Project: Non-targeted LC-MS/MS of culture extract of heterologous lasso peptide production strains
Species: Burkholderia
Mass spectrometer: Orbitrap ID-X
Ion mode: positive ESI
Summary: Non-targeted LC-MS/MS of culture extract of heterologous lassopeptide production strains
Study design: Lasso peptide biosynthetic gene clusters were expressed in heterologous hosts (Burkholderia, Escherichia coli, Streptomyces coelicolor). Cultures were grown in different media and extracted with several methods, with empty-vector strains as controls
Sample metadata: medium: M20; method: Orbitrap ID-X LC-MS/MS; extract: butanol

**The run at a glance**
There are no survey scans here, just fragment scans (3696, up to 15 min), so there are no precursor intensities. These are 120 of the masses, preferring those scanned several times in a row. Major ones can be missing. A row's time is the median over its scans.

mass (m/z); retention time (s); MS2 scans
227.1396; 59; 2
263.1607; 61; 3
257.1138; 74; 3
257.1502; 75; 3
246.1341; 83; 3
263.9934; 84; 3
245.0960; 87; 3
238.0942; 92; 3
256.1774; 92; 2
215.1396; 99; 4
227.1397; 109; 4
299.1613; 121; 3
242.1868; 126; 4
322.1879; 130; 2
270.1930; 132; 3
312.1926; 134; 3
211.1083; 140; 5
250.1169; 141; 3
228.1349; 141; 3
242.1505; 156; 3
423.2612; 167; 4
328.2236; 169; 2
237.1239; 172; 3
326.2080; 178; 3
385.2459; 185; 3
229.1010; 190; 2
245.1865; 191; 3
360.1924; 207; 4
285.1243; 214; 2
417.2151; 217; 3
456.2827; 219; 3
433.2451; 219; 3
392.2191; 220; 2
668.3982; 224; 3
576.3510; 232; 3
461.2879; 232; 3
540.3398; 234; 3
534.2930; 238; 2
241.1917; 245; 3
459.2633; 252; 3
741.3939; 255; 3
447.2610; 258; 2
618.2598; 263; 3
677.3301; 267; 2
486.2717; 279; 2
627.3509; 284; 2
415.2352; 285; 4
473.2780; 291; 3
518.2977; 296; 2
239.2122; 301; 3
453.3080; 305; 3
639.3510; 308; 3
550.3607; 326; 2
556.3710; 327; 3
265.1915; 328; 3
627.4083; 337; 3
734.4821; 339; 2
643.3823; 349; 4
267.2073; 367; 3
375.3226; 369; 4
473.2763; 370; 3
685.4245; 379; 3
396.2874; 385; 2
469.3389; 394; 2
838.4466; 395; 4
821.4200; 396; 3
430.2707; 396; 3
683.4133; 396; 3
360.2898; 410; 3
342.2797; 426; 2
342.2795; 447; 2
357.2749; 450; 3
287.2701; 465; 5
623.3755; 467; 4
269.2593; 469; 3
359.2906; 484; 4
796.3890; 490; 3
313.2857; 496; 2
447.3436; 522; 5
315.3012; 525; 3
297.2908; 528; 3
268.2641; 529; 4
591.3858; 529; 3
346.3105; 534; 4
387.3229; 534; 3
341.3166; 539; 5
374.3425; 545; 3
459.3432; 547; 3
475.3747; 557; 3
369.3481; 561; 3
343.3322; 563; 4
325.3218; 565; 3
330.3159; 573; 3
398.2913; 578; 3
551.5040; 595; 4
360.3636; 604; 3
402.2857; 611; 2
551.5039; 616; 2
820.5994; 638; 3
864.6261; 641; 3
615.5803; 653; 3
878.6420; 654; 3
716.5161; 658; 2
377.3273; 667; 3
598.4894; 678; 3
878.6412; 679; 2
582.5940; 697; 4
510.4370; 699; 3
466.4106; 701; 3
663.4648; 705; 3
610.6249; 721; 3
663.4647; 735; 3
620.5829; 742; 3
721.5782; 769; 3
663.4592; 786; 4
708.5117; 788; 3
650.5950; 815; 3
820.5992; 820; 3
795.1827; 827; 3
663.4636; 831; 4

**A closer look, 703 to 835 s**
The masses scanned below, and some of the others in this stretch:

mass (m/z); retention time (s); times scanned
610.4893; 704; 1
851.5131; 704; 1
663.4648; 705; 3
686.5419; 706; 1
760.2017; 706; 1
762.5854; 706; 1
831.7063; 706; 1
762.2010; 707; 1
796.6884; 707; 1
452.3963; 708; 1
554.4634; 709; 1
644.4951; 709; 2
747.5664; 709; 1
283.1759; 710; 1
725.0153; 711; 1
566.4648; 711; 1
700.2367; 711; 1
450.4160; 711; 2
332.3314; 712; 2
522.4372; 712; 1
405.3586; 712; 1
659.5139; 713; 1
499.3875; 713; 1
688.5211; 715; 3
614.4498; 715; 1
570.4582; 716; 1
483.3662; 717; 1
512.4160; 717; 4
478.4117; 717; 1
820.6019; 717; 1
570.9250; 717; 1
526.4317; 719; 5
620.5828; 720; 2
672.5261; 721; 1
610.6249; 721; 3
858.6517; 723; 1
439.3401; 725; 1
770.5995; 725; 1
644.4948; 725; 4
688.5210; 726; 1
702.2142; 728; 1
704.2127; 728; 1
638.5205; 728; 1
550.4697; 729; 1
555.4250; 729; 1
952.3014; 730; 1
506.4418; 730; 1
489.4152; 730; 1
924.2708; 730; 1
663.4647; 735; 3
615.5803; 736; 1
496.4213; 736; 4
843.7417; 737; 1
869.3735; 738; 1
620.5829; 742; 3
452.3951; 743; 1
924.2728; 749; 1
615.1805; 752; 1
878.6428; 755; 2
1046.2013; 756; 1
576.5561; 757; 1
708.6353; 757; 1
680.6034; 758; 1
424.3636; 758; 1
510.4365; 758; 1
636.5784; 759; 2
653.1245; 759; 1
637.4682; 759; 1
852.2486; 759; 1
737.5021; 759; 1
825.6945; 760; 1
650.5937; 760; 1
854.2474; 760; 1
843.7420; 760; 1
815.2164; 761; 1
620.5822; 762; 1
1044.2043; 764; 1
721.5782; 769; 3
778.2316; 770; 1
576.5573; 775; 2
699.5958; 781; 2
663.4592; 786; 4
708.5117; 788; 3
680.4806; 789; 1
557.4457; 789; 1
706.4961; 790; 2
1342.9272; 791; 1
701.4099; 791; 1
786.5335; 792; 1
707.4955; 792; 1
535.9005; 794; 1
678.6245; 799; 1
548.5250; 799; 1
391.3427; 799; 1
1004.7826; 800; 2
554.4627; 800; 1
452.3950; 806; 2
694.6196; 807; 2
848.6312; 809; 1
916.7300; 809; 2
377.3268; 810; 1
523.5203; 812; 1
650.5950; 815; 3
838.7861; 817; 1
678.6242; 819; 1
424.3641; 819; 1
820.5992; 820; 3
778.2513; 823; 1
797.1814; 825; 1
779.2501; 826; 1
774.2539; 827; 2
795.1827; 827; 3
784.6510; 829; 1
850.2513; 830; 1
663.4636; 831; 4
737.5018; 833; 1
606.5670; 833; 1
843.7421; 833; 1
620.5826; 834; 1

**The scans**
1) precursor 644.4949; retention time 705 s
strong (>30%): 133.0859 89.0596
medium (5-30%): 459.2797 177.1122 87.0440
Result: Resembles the [M+NH4]+ spectrum of Polidocanol (CCCCCCCCCCCCOCCOCCOCCOCCOCCOCCOCCOCCOCCO, m/z 600.4681); the precursor differs by +C2H4O. That gives C32H66O11 ([M+NH4]+). Treat the relationship as a lead only.
Peak assignments: 87.0440 = C4H7O2+; 89.0596 = C4H9O2+; 133.0859 = C6H13O3+; 177.1122 = C8H17O4+; 459.2797 = C20H43O11+

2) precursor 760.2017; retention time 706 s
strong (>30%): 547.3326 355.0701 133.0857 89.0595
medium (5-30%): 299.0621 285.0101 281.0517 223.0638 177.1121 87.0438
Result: By mass alone: 89.0595 C4H9O2+, 87.0438 C4H7O2+.

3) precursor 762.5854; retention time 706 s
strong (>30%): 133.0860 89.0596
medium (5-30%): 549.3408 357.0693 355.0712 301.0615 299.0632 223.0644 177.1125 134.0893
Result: Ion formula probably C38H82NO13+. The selected precursor is its M+2 isotope peak.

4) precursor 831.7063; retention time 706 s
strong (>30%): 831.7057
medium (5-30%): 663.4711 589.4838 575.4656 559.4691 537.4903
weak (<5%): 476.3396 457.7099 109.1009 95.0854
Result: Ion formula probably C50H96NaO7+.
Peak assignments: 95.0854 = C7H11+; 109.1009 = C8H13+; 537.4903 = C34H65O4+; 559.4691 = C34H64NaO4+; 575.4656 = C34H64NaO5+; 831.7057 = C50H96NaO7+ precursor

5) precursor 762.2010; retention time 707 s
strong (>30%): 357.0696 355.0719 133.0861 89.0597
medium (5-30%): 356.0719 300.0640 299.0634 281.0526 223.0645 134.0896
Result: By mass alone: 133.0861 C6H13O3+, 89.0597 C4H9O2+.

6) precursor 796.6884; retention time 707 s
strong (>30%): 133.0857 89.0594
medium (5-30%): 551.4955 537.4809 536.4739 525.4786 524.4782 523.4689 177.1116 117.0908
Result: By mass alone: 89.0594 C4H9O2+.

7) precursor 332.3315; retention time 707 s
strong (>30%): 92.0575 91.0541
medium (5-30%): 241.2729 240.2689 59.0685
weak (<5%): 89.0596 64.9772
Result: [M]+ of C23H42N: Benzyl-dimethyl-tetradecylammonium, CCCCCCCCCCCCCC[N+](C)(C)Cc1ccccc1, or an isomer much like it. Likely class: Benzene and substituted derivatives.
Candidates for C23H42N [M]+, with the chance of each: Benzyl-dimethyl-tetradecylammonium, CCCCCCCCCCCCCC[N+](C)(C)Cc1ccccc1 0.47; not listed 0.53
Peak assignments: 91.0541 = C7H7+; 240.2689 = C16H34N+

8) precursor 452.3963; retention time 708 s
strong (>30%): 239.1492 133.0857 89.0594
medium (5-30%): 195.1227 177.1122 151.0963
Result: Likely CCCCCCCCCCCCCCOCCOCCOCCOCCOCCO or a close isomer (C24H50O6, [M+NH4]+). Likely class: Organooxygen compounds.
Peak assignments: 151.0963 = C6H15O4+; 195.1227 = C8H19O5+; 239.1492 = C10H23O6+

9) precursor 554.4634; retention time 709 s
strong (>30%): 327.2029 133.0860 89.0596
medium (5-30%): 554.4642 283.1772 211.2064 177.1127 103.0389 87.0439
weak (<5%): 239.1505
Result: Ion C29H64NO8+, likely [M+NH4]+ of C29H60O8; structure open.
Candidates for C29H60O8 [M+NH4]+, with the chance of each: CCCCCCCCCCCCCCCOCCOCCOCCOCCOCCOCCOCCO 0.24; CCCCCCCCCCCCCC(C)OCCOCCOCCOCCOCCOCCOCCO (in silico) 0.06; not listed 0.70
Peak assignments: 87.0439 = C4H7O2+; 103.0389 = C4H7O3+; 211.2064 = C14H27O+; 327.2029 = C14H31O8+; 554.4642 = C29H64NO8+ precursor

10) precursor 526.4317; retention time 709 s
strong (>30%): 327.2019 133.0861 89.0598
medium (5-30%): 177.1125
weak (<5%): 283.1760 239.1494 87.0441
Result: Ion C27H60NO8+, likely [M+NH4]+ of C27H56O8; structure open. Likely class: Organooxygen compounds.
Candidates for C27H56O8 [M+NH4]+, with the chance of each: CCCCCCCCCCCCCOCCOCCOCCOCCOCCOCCOCCO 0.19; CCCCCCCCCCCC(C)OCCOCCOCCOCCOCCOCCOCCO (in silico) 0.10; not listed 0.71
Peak assignments: 239.1494 = C10H23O6+; 283.1760 = C12H27O7+; 327.2019 = C14H31O8+

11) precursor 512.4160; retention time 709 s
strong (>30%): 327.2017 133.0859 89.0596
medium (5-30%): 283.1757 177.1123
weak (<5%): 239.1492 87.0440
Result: Ion C26H58NO8+, likely [M+NH4]+ of C26H54O8; structure open. Likely class: Organooxygen compounds.
Peak assignments: 89.0596 = C4H9O2+; 133.0859 = C6H13O3+; 177.1123 = C8H17O4+; 239.1492 = C10H23O6+; 283.1757 = C12H27O7+; 327.2017 = C14H31O8+

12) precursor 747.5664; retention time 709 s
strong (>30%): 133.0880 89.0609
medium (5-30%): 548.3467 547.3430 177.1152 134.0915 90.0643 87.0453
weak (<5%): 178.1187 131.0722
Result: Ion formula probably C37H80NO13+. The selected precursor is its M+1 isotope peak.

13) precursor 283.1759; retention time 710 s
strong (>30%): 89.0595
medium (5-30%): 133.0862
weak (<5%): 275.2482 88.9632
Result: Composition C12H27O7+; not identified further. Likely class: Organooxygen compounds. Possibly formed in the source.
Peak assignments: 89.0595 = C4H9O2+; 133.0862 = C6H13O3+

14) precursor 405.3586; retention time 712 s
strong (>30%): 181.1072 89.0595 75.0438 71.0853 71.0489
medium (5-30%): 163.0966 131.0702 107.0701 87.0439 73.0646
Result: Ion C23H49O5+, likely [M+H]+ of C23H48O5; structure open. Likely class: Glycerolipids.
Candidates for C23H48O5 [M+H]+, with the chance of each: CCCCCCCCCCCCCCCCOCC(O)COCCOCCO (in silico) 0.09; 3-(3-hexadecoxy-2-methoxypropoxy)propane-1,2-diol, CCCCCCCCCCCCCCCCOCC(COCC(O)CO)OC 0.03; 1-octoxy-3-[2-(2-octoxyethoxy)ethoxy]propan-2-ol, CCCCCCCCOCCOCCOCC(O)COCCCCCCCC 0.03; not listed 0.85
Peak assignments: 71.0489 = C4H7O+; 71.0853 = C5H11+; 73.0646 = C4H9O+; 75.0438 = C3H7O2+; 87.0439 = C4H7O2+; 107.0701 = C4H11O3+; 131.0702 = C6H11O3+; 163.0966 = C7H15O4+; 181.1072 = C7H17O5+

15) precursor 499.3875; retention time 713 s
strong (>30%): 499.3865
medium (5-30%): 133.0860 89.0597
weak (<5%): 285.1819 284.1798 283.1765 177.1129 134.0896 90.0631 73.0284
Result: By mass alone: 133.0860 C6H13O3+, 89.0597 C4H9O2+, 73.0284 C3H5O2+.

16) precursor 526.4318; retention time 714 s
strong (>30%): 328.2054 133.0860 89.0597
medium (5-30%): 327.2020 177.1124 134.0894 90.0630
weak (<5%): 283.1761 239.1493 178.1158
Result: Ion C27H60NO8+, likely [M+NH4]+ of C27H56O8; structure open. Likely class: Organooxygen compounds.
Candidates for C27H56O8 [M+NH4]+, with the chance of each: CCCCCCCCCCCCCOCCOCCOCCOCCOCCOCCOCCO 0.18; CCCCCCCCCCCC(C)OCCOCCOCCOCCOCCOCCOCCO (in silico) 0.06; not listed 0.76
Peak assignments: 327.2020 = C14H31O8+

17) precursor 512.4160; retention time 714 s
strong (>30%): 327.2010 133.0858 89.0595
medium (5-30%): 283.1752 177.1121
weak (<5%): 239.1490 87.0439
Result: Ion C26H58NO8+, likely [M+NH4]+ of C26H54O8; structure open. Likely class: Organooxygen compounds.
Peak assignments: 89.0595 = C4H9O2+; 133.0858 = C6H13O3+; 177.1121 = C8H17O4+; 239.1490 = C10H23O6+; 283.1752 = C12H27O7+; 327.2010 = C14H31O8+

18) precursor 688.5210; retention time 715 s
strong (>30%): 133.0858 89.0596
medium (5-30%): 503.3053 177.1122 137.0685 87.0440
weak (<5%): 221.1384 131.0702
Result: Ion C34H74NO12+, likely [M+NH4]+ of C34H70O12; structure open. Likely class: Organooxygen compounds.
Candidates for C34H70O12 [M+NH4]+, with the chance of each: CCCCCCCCCCCCOCCOCCOCCOCCOCCOCCOCCOCCOCCOCCOCCO 0.36; CCCCCCCCCCC(C)OCCOCCOCCOCCOCCOCCOCCOCCOCCOCCOCCO (in silico) 0.04; not listed 0.60
Peak assignments: 87.0440 = C4H7O2+; 89.0596 = C4H9O2+; 133.0858 = C6H13O3+; 177.1122 = C8H17O4+; 503.3053 = C22H47O12+

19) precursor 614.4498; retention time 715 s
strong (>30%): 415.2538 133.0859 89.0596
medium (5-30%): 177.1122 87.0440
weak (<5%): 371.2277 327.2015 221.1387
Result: Ion C30H64NO11+, likely [M+NH4]+ of C30H60O11; structure open. Likely class: Carboxylic acids and derivatives.
Candidates for C30H60O11 [M+NH4]+, with the chance of each: CCCCCCCCCCCOCCOCCOCCOCCOCCOCCOCCOCCOCCC(=O)O (in silico) 0.11; CCCCCCCCCCCC(=O)OCCOCCOCCOCCOCCOCCOCCOCCOCCO 0.06; CCCCCCCCCCCOCCOCCOCCOCCOCCOCCOCCOCCOCC(=O)OC (in silico) 0.06; not listed 0.77
Peak assignments: 87.0440 = C4H7O2+; 89.0596 = C4H9O2+; 133.0859 = C6H13O3+; 177.1122 = C8H17O4+; 415.2538 = C18H39O10+

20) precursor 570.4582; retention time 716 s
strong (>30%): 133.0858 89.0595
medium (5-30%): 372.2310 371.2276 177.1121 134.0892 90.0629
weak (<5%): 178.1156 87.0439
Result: Ion C29H64NO9+, likely [M+NH4]+ of C29H60O9; structure open. Likely class: Organooxygen compounds.
Candidates for C29H60O9 [M+NH4]+, with the chance of each: CCCCCCCCCCCC(C)OCCOCCOCCOCCOCCOCCOCCOCCO 0.26; CCCCCCCCCCCCCOCCOCCOCCOCCOCCOCCOCCOCCO 0.14; CCCCCCCCCCC(CC)OCCOCCOCCOCCOCCOCCOCCOCCO (in silico) 0.04; CCCCCCC(CCCCCC)OCCOCCOCCOCCOCCOCCOCCOCCO (in silico) 0.03; not listed 0.53
Peak assignments: 87.0439 = C4H7O2+; 89.0595 = C4H9O2+; 133.0858 = C6H13O3+; 177.1121 = C8H17O4+; 371.2276 = C16H35O9+

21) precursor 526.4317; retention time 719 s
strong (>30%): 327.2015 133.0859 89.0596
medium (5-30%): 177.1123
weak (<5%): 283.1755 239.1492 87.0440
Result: Ion C27H60NO8+, likely [M+NH4]+ of C27H56O8; structure open. Likely class: Organooxygen compounds.
Candidates for C27H56O8 [M+NH4]+, with the chance of each: CCCCCCCCCCCCCOCCOCCOCCOCCOCCOCCOCCO 0.19; CCCCCCCCCCCC(C)OCCOCCOCCOCCOCCOCCOCCO (in silico) 0.10; not listed 0.71
Peak assignments: 239.1492 = C10H23O6+; 283.1755 = C12H27O7+; 327.2015 = C14H31O8+

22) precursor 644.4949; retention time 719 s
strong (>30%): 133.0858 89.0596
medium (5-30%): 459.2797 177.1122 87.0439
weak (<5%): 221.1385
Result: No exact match. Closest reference: Polidocanol, CCCCCCCCCCCCOCCOCCOCCOCCOCCOCCOCCOCCOCCO ([M+NH4]+ 600.4681), shifted by +44.0262 (+C2H4O). So [M+NH4]+ of C32H66O11. The scaffold is a hypothesis.
Peak assignments: 87.0439 = C4H7O2+; 89.0596 = C4H9O2+; 133.0858 = C6H13O3+; 177.1122 = C8H17O4+; 221.1385 = C10H21O5+; 459.2797 = C20H43O11+

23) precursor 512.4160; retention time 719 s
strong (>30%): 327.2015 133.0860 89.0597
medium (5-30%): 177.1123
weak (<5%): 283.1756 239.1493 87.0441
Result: Ion C26H58NO8+, likely [M+NH4]+ of C26H54O8; structure open. Likely class: Organooxygen compounds.
Peak assignments: 89.0597 = C4H9O2+; 133.0860 = C6H13O3+; 177.1123 = C8H17O4+; 239.1493 = C10H23O6+; 283.1756 = C12H27O7+; 327.2015 = C14H31O8+

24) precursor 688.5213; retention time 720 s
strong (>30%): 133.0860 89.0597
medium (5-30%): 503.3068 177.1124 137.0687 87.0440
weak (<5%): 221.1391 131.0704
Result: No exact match. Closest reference: Polidocanol, CCCCCCCCCCCCOCCOCCOCCOCCOCCOCCOCCOCCOCCO ([M+NH4]+ 600.4681), shifted by +88.0524 (+C4H8O2). So [M+NH4]+ of C34H70O12. Treat the relationship as a lead only.
Peak assignments: 87.0440 = C4H7O2+; 89.0597 = C4H9O2+; 131.0704 = C6H11O3+; 133.0860 = C6H13O3+; 177.1124 = C8H17O4+; 221.1391 = C10H21O5+; 503.3068 = C22H47O12+

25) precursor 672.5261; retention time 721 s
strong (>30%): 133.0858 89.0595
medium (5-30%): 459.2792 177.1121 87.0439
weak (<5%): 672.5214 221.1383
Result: Ion C34H74NO11+, likely [M+NH4]+ of C34H70O11; structure open. Likely class: Organooxygen compounds.
Candidates for C34H70O11 [M+NH4]+, with the chance of each: CCCCCCCCCCCCCCOCCOCCOCCOCCOCCOCCOCCOCCOCCOCCO 0.28; CCCCCCCCCCCCC(C)OCCOCCOCCOCCOCCOCCOCCOCCOCCOCCO (in silico) 0.05; not listed 0.67
Peak assignments: 87.0439 = C4H7O2+; 89.0595 = C4H9O2+; 133.0858 = C6H13O3+; 177.1121 = C8H17O4+; 459.2792 = C20H43O11+; 672.5214 = C34H74NO11+ precursor

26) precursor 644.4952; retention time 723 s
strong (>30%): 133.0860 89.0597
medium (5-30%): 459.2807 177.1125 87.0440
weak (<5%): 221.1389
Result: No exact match. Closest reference: Polidocanol, CCCCCCCCCCCCOCCOCCOCCOCCOCCOCCOCCOCCOCCO ([M+NH4]+ 600.4681), shifted by +44.0262 (+C2H4O). So [M+NH4]+ of C32H66O11. The formula is firmer than the structure.
Peak assignments: 87.0440 = C4H7O2+; 89.0597 = C4H9O2+; 133.0860 = C6H13O3+; 177.1125 = C8H17O4+; 221.1389 = C10H21O5+; 459.2807 = C20H43O11+

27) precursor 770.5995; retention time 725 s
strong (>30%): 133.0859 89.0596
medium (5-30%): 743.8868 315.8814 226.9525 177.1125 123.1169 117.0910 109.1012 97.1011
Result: Ion C40H84NO12+, likely [M+NH4]+ of C40H80O12; structure open. Likely class: Organooxygen compounds.
Candidates for C40H80O12 [M+NH4]+, with the chance of each: CCCCCCCCC=CCCCCCCCCOCCOCCOCCOCCOCCOCCOCCOCCOCCOCCOCCO (in silico) 0.20; not listed 0.80
Peak assignments: 89.0596 = C4H9O2+; 97.1011 = C7H13+; 109.1012 = C8H13+; 117.0910 = C6H13O2+; 123.1169 = C9H15+; 133.0859 = C6H13O3+; 177.1125 = C8H17O4+

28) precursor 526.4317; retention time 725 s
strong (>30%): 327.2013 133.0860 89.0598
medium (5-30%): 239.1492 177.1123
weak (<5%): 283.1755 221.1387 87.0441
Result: Ion C27H60NO8+, likely [M+NH4]+ of C27H56O8; structure open. Likely class: Organooxygen compounds.
Candidates for C27H56O8 [M+NH4]+, with the chance of each: CCCCCCCCCCCCCOCCOCCOCCOCCOCCOCCOCCO 0.19; CCCCCCCCCCCC(C)OCCOCCOCCOCCOCCOCCOCCO (in silico) 0.10; not listed 0.71
Peak assignments: 239.1492 = C10H23O6+; 283.1755 = C12H27O7+; 327.2013 = C14H31O8+

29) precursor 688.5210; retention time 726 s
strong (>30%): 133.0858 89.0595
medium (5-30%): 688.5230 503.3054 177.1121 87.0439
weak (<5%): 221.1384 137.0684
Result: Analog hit: Polidocanol | CCCCCCCCCCCCOCCOCCOCCOCCOCCOCCOCCOCCOCCO | [M+NH4]+ | delta +88.0524 | +C4H8O2. That gives C34H70O12 ([M+NH4]+). The scaffold is a hypothesis.
Peak assignments: 87.0439 = C4H7O2+; 89.0595 = C4H9O2+; 133.0858 = C6H13O3+; 177.1121 = C8H17O4+; 221.1384 = C10H21O5+; 503.3054 = C22H47O12+; 688.5230 = C34H74NO12+ precursor

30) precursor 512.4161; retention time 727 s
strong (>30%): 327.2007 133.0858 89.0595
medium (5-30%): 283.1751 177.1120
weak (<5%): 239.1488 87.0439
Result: Ion C26H58NO8+, likely [M+NH4]+ of C26H54O8; structure open. Likely class: Organooxygen compounds.
Peak assignments: 89.0595 = C4H9O2+; 133.0858 = C6H13O3+; 177.1120 = C8H17O4+; 239.1488 = C10H23O6+; 283.1751 = C12H27O7+; 327.2007 = C14H31O8+

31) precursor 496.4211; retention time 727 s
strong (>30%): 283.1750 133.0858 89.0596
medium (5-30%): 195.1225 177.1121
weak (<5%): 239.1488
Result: Ion C26H58NO7+, likely [M+NH4]+ of C26H54O7; structure open. Likely class: Organooxygen compounds.
Peak assignments: 195.1225 = C8H19O5+; 239.1488 = C10H23O6+; 283.1750 = C12H27O7+

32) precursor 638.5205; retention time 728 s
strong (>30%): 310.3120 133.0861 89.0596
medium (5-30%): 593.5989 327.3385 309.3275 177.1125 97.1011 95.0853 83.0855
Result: Composition C34H72NO9+; not identified further.
Peak assignments: 83.0855 = C6H11+; 95.0853 = C7H11+; 97.1011 = C7H13+; 310.3120 = C20H40NO+

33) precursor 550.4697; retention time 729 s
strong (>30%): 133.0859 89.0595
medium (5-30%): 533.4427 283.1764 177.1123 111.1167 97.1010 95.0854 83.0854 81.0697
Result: [M+NH4]+ of C30H60O7; a weak lead is CCCCCCCCC=CCCCCCCCCOCCOCCOCCOCCOCCOCCO or something close to it. Likely class: Organooxygen compounds.
Peak assignments: 81.0697 = C6H9+; 83.0854 = C6H11+; 95.0854 = C7H11+; 97.1010 = C7H13+; 111.1167 = C8H15+; 283.1764 = C12H27O7+; 533.4427 = C30H61O7+

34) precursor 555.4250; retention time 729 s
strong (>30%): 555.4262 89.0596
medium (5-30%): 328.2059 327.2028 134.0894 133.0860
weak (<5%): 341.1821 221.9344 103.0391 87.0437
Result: Elutes with scan 33, and together they fit one molecule, C30H60O7, as [M+NH4]+ there and [M+Na]+ here. [M+Na]+ of C30H60O7; a weak lead is CCCCCCCCC=CCCCCCCCCOCCOCCOCCOCCOCCOCCO or something close to it. Likely class: Organooxygen compounds. This ion alone may not settle the call.
Peak assignments: 87.0437 = C4H7O2+; 103.0391 = C4H7O3+; 555.4262 = C30H60NaO7+ precursor

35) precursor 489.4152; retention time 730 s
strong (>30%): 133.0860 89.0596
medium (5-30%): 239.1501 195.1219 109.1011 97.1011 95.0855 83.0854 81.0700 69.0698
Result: Ion C28H57O6+, likely [M+H]+ of C28H56O6; structure open. Likely class: Organooxygen compounds.
Candidates for C28H56O6 [M+H]+, with the chance of each: CCCCCCCCC=CCCCCCCCCOCCOCCOCCOCCOCCO 0.49; not listed 0.51
Peak assignments: 69.0698 = C5H9+; 81.0700 = C6H9+; 83.0854 = C6H11+; 95.0855 = C7H11+; 97.1011 = C7H13+; 109.1011 = C8H13+; 195.1219 = C8H19O5+; 239.1501 = C10H23O6+

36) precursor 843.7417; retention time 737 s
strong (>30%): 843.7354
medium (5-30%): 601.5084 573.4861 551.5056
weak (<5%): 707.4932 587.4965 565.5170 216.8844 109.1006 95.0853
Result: By mass alone: 109.1006 C8H13+, 95.0853 C7H11+.

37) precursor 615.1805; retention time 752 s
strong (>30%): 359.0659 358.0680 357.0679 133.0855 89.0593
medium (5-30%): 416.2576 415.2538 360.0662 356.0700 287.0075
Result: By mass alone: 89.0593 C4H9O2+.

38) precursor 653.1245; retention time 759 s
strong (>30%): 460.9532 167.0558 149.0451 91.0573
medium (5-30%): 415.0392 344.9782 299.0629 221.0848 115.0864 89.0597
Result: Reads as siloxane background ion.

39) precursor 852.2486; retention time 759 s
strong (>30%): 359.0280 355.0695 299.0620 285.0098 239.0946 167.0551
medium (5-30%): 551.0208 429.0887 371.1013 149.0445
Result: Reads as siloxane background ion.

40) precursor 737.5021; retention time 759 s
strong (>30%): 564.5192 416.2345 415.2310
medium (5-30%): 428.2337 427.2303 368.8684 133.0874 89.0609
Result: Ion formula probably C36H74NaO13+. This ion alone may not settle the call.

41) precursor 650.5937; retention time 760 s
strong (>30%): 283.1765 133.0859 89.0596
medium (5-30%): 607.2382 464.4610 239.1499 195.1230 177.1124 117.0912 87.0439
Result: Ion formula probably C37H80NO7+.
Candidates for C37H76O7 [M+NH4]+, with the chance of each: CCCCCCCCCCCCCCCCCCCCCCCCCOCCOCCOCCOCCOCCOCCO (in silico) 0.21; not listed 0.79
Peak assignments: 87.0439 = C4H7O2+; 117.0912 = C6H13O2+; 195.1230 = C8H19O5+; 239.1499 = C10H23O6+; 283.1765 = C12H27O7+

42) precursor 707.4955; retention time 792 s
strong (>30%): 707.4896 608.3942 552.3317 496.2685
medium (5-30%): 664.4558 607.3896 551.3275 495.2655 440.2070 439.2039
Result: Ion formula probably C35H72NaO12+. This ion alone may not settle the call. Much of the strong signal is not assigned to this ion.

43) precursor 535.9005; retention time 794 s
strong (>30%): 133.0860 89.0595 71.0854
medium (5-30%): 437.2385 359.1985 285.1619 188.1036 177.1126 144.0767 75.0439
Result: By mass alone: 144.0767 C5H10N3O2+, 133.0860 C6H13O3+, 89.0595 C4H9O2+, 75.0439 C3H7O2+, 71.0854 C5H11+.

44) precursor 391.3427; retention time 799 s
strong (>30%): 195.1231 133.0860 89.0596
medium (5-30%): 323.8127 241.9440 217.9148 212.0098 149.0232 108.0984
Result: Likely 2-[2-[2-(2-tetradecoxyethoxy)ethoxy]ethoxy]ethanol, CCCCCCCCCCCCCCOCCOCCOCCOCCO or a close isomer (C22H46O5, [M+H]+). Likely class: Organooxygen compounds.
Peak assignments: 195.1231 = C8H19O5+

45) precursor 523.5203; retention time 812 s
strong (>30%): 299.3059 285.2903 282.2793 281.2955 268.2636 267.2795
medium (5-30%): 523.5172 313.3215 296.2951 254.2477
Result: Ion C33H67N2O2+, likely [M+H]+ of C33H66N2O2; structure open. Likely class: Fatty Acyls.
Candidates for C33H66N2O2 [M+H]+, with the chance of each: N-[(hexadecanoylamino)methyl]hexadecanamide, CCCCCCCCCCCCCCCC(=O)NCNC(=O)CCCCCCCCCCCCCCC 0.11; CCCCCCCCCCCCCCCC(=O)NCCNC(=O)CCCCCCCCCCCCCC (in silico) 0.07; N-[3-(pentadecanoylamino)propyl]pentadecanamide, CCCCCCCCCCCCCCC(=O)NCCCNC(=O)CCCCCCCCCCCCCC 0.04; not listed 0.78
Peak assignments: 254.2477 = C16H32NO+; 267.2795 = C17H35N2+; 268.2636 = C17H34NO+; 281.2955 = C18H37N2+; 282.2793 = C18H36NO+; 285.2903 = C17H37N2O+; 296.2951 = C19H38NO+; 299.3059 = C18H39N2O+; 313.3215 = C19H41N2O+; 523.5172 = C33H67N2O2+ precursor

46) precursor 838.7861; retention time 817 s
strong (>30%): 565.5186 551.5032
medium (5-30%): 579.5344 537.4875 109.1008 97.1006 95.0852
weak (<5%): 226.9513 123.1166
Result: triacylglycerol; TG 49:0; C52H100O6; [M+NH4]+.
Peak assignments: 95.0852 = C7H11+; 97.1006 = C7H13+; 109.1008 = C8H13+; 123.1166 = C9H15+; 537.4875 = C34H65O4+; 551.5032 = C35H67O4+; 565.5186 = C36H69O4+; 579.5344 = C37H71O4+

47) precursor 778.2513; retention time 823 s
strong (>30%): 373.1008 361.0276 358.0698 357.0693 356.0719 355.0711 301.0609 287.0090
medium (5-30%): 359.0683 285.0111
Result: Not annotated.

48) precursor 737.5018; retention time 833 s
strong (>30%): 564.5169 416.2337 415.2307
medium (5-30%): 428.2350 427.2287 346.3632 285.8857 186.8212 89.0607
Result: Ion formula probably C36H74NaO13+. This ion alone may not settle the call.

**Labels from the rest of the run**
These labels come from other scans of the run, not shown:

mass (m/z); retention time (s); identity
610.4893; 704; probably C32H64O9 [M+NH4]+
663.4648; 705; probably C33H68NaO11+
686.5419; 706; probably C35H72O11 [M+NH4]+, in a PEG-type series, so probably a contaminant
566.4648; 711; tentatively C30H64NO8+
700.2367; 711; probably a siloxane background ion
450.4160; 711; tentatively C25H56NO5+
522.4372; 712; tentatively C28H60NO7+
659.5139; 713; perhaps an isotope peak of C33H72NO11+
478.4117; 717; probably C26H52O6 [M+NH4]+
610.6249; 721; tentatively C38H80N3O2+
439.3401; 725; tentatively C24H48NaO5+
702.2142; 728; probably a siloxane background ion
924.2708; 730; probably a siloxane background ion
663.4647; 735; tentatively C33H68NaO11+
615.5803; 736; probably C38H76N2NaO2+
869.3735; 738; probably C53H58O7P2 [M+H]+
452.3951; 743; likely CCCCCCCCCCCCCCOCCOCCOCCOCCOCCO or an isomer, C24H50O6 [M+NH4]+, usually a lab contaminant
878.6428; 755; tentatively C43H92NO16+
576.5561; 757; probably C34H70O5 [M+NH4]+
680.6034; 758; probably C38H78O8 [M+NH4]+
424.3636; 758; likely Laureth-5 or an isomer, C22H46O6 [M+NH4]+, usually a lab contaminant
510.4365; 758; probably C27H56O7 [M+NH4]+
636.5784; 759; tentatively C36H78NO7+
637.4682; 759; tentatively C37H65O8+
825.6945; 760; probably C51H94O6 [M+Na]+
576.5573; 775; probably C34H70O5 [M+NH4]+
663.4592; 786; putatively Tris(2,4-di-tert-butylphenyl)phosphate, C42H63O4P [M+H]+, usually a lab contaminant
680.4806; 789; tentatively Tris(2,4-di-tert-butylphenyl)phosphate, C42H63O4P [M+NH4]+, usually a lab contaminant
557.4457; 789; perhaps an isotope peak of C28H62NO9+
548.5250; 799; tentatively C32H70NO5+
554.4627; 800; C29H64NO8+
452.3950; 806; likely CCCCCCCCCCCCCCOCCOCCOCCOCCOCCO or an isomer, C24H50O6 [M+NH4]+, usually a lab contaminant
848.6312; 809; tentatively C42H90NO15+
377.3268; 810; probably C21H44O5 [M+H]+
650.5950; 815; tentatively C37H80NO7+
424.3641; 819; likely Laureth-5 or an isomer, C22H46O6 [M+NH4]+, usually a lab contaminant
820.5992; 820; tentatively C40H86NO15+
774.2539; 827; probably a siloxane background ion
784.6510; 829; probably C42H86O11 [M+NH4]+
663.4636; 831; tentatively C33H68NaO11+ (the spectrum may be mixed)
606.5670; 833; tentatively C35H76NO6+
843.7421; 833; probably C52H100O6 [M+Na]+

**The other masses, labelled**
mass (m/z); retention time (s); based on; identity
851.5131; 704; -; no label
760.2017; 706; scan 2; no label
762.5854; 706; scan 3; perhaps an isotope peak of C38H82NO13+
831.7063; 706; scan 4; tentatively C50H96NaO7+
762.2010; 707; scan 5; no label
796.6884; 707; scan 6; no label
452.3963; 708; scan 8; likely CCCCCCCCCCCCCCOCCOCCOCCOCCOCCO or an isomer, C24H50O6 [M+NH4]+, usually a lab contaminant
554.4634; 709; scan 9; probably C29H60O8 [M+NH4]+
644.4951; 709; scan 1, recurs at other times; probably C32H66O11 [M+NH4]+ (perhaps background, or a peak's tail)
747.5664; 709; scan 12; perhaps an isotope peak of C37H80NO13+
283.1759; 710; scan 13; C12H27O7+
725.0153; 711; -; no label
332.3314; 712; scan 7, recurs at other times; Benzyl-dimethyl-tetradecylammonium or an isomer, C23H42N [M]+, usually a lab contaminant (perhaps background, or a peak's tail)
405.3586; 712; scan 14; probably C23H48O5 [M+H]+
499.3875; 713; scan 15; no label
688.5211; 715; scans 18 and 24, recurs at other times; probably C34H70O12 [M+NH4]+ (perhaps background, or a peak's tail)
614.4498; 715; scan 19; probably C30H60O11 [M+NH4]+
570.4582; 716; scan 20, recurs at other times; probably C29H60O9 [M+NH4]+ (perhaps background, or a peak's tail)
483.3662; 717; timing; probably [M+Na]+ of the molecule that gives 478.4117 (C26H52O6)
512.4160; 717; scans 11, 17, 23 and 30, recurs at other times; probably C26H54O8 [M+NH4]+ (perhaps background, or a peak's tail)
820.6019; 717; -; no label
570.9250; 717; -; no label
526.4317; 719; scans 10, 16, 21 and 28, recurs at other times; probably C27H56O8 [M+NH4]+ (perhaps background, or a peak's tail)
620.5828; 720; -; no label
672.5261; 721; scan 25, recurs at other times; probably C34H70O11 [M+NH4]+ (perhaps background, or a peak's tail)
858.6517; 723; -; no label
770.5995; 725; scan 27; probably C40H80O12 [M+NH4]+
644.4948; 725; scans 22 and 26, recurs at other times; probably C32H66O11 [M+NH4]+ (perhaps background, or a peak's tail)
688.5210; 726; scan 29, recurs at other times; probably C34H70O12 [M+NH4]+ (perhaps background, or a peak's tail)
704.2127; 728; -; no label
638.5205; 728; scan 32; C34H72NO9+
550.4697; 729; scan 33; tentatively CCCCCCCCC=CCCCCCCCCOCCOCCOCCOCCOCCOCCO or an isomer, C30H60O7 [M+NH4]+, usually a lab contaminant
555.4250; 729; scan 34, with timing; probably [M+Na]+ of the molecule that gives 550.4697 (tentatively CCCCCCCCC=CCCCCCCCCOCCOCCOCCOCCOCCOCCO or an isomer), usually a lab contaminant
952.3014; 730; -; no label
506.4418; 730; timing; probably [M+NH4]+ of the molecule that gives 489.4152 (C28H56O6)
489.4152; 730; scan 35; probably C28H56O6 [M+H]+
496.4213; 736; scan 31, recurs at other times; probably C26H54O7 [M+NH4]+ (perhaps background, or a peak's tail)
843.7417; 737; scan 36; no label
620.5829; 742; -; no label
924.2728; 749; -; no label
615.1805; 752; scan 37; no label
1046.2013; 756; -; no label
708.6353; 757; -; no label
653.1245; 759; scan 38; probably a siloxane background ion
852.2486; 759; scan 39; probably a siloxane background ion
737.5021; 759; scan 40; tentatively C36H74NaO13+
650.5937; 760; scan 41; tentatively C37H80NO7+
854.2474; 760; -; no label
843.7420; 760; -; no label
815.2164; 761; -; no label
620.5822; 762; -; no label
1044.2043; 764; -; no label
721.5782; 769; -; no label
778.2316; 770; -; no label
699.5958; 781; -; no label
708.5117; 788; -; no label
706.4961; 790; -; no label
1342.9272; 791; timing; probably [2M+NH4]+ of the molecule that gives 680.4806 (tentatively Tris(2,4-di-tert-butylphenyl)phosphate), usually a lab contaminant
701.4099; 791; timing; probably [M+K]+ of the molecule that gives 680.4806 (tentatively Tris(2,4-di-tert-butylphenyl)phosphate), usually a lab contaminant
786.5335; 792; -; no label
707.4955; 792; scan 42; tentatively C35H72NaO12+ (the spectrum may be mixed)
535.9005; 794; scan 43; no label
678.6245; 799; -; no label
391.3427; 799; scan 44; likely 2-[2-[2-(2-tetradecoxyethoxy)ethoxy]ethoxy]ethanol or an isomer, C22H46O5 [M+H]+, usually a lab contaminant
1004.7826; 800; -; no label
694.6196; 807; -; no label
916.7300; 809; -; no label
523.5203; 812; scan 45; probably C33H66N2O2 [M+H]+
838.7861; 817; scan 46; TG 49:0, C52H100O6 [M+NH4]+
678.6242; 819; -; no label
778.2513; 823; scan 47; no label
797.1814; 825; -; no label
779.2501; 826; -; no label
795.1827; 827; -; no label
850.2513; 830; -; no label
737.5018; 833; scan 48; tentatively C36H74NaO13+
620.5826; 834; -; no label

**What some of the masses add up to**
- At 717 s, 2 masses probably come from one molecule, C26H52O6: 478.4117 [M+NH4]+ and 483.3662 [M+Na]+.
- At 729 s, 2 masses probably come from one molecule, tentatively CCCCCCCCC=CCCCCCCCCOCCOCCOCCOCCOCCOCCO or an isomer (C30H60O7), usually a lab contaminant: 550.4697 [M+NH4]+ and 555.4250 [M+Na]+.
- At 730 s, 2 masses probably come from one molecule, C28H56O6: 489.4152 [M+H]+ and 506.4418 [M+NH4]+.
- At 789 s, 3 masses probably come from one molecule, tentatively Tris(2,4-di-tert-butylphenyl)phosphate (C42H63O4P), usually a lab contaminant: 680.4806 [M+NH4]+, 701.4099 [M+K]+ and 1342.9272 [2M+NH4]+.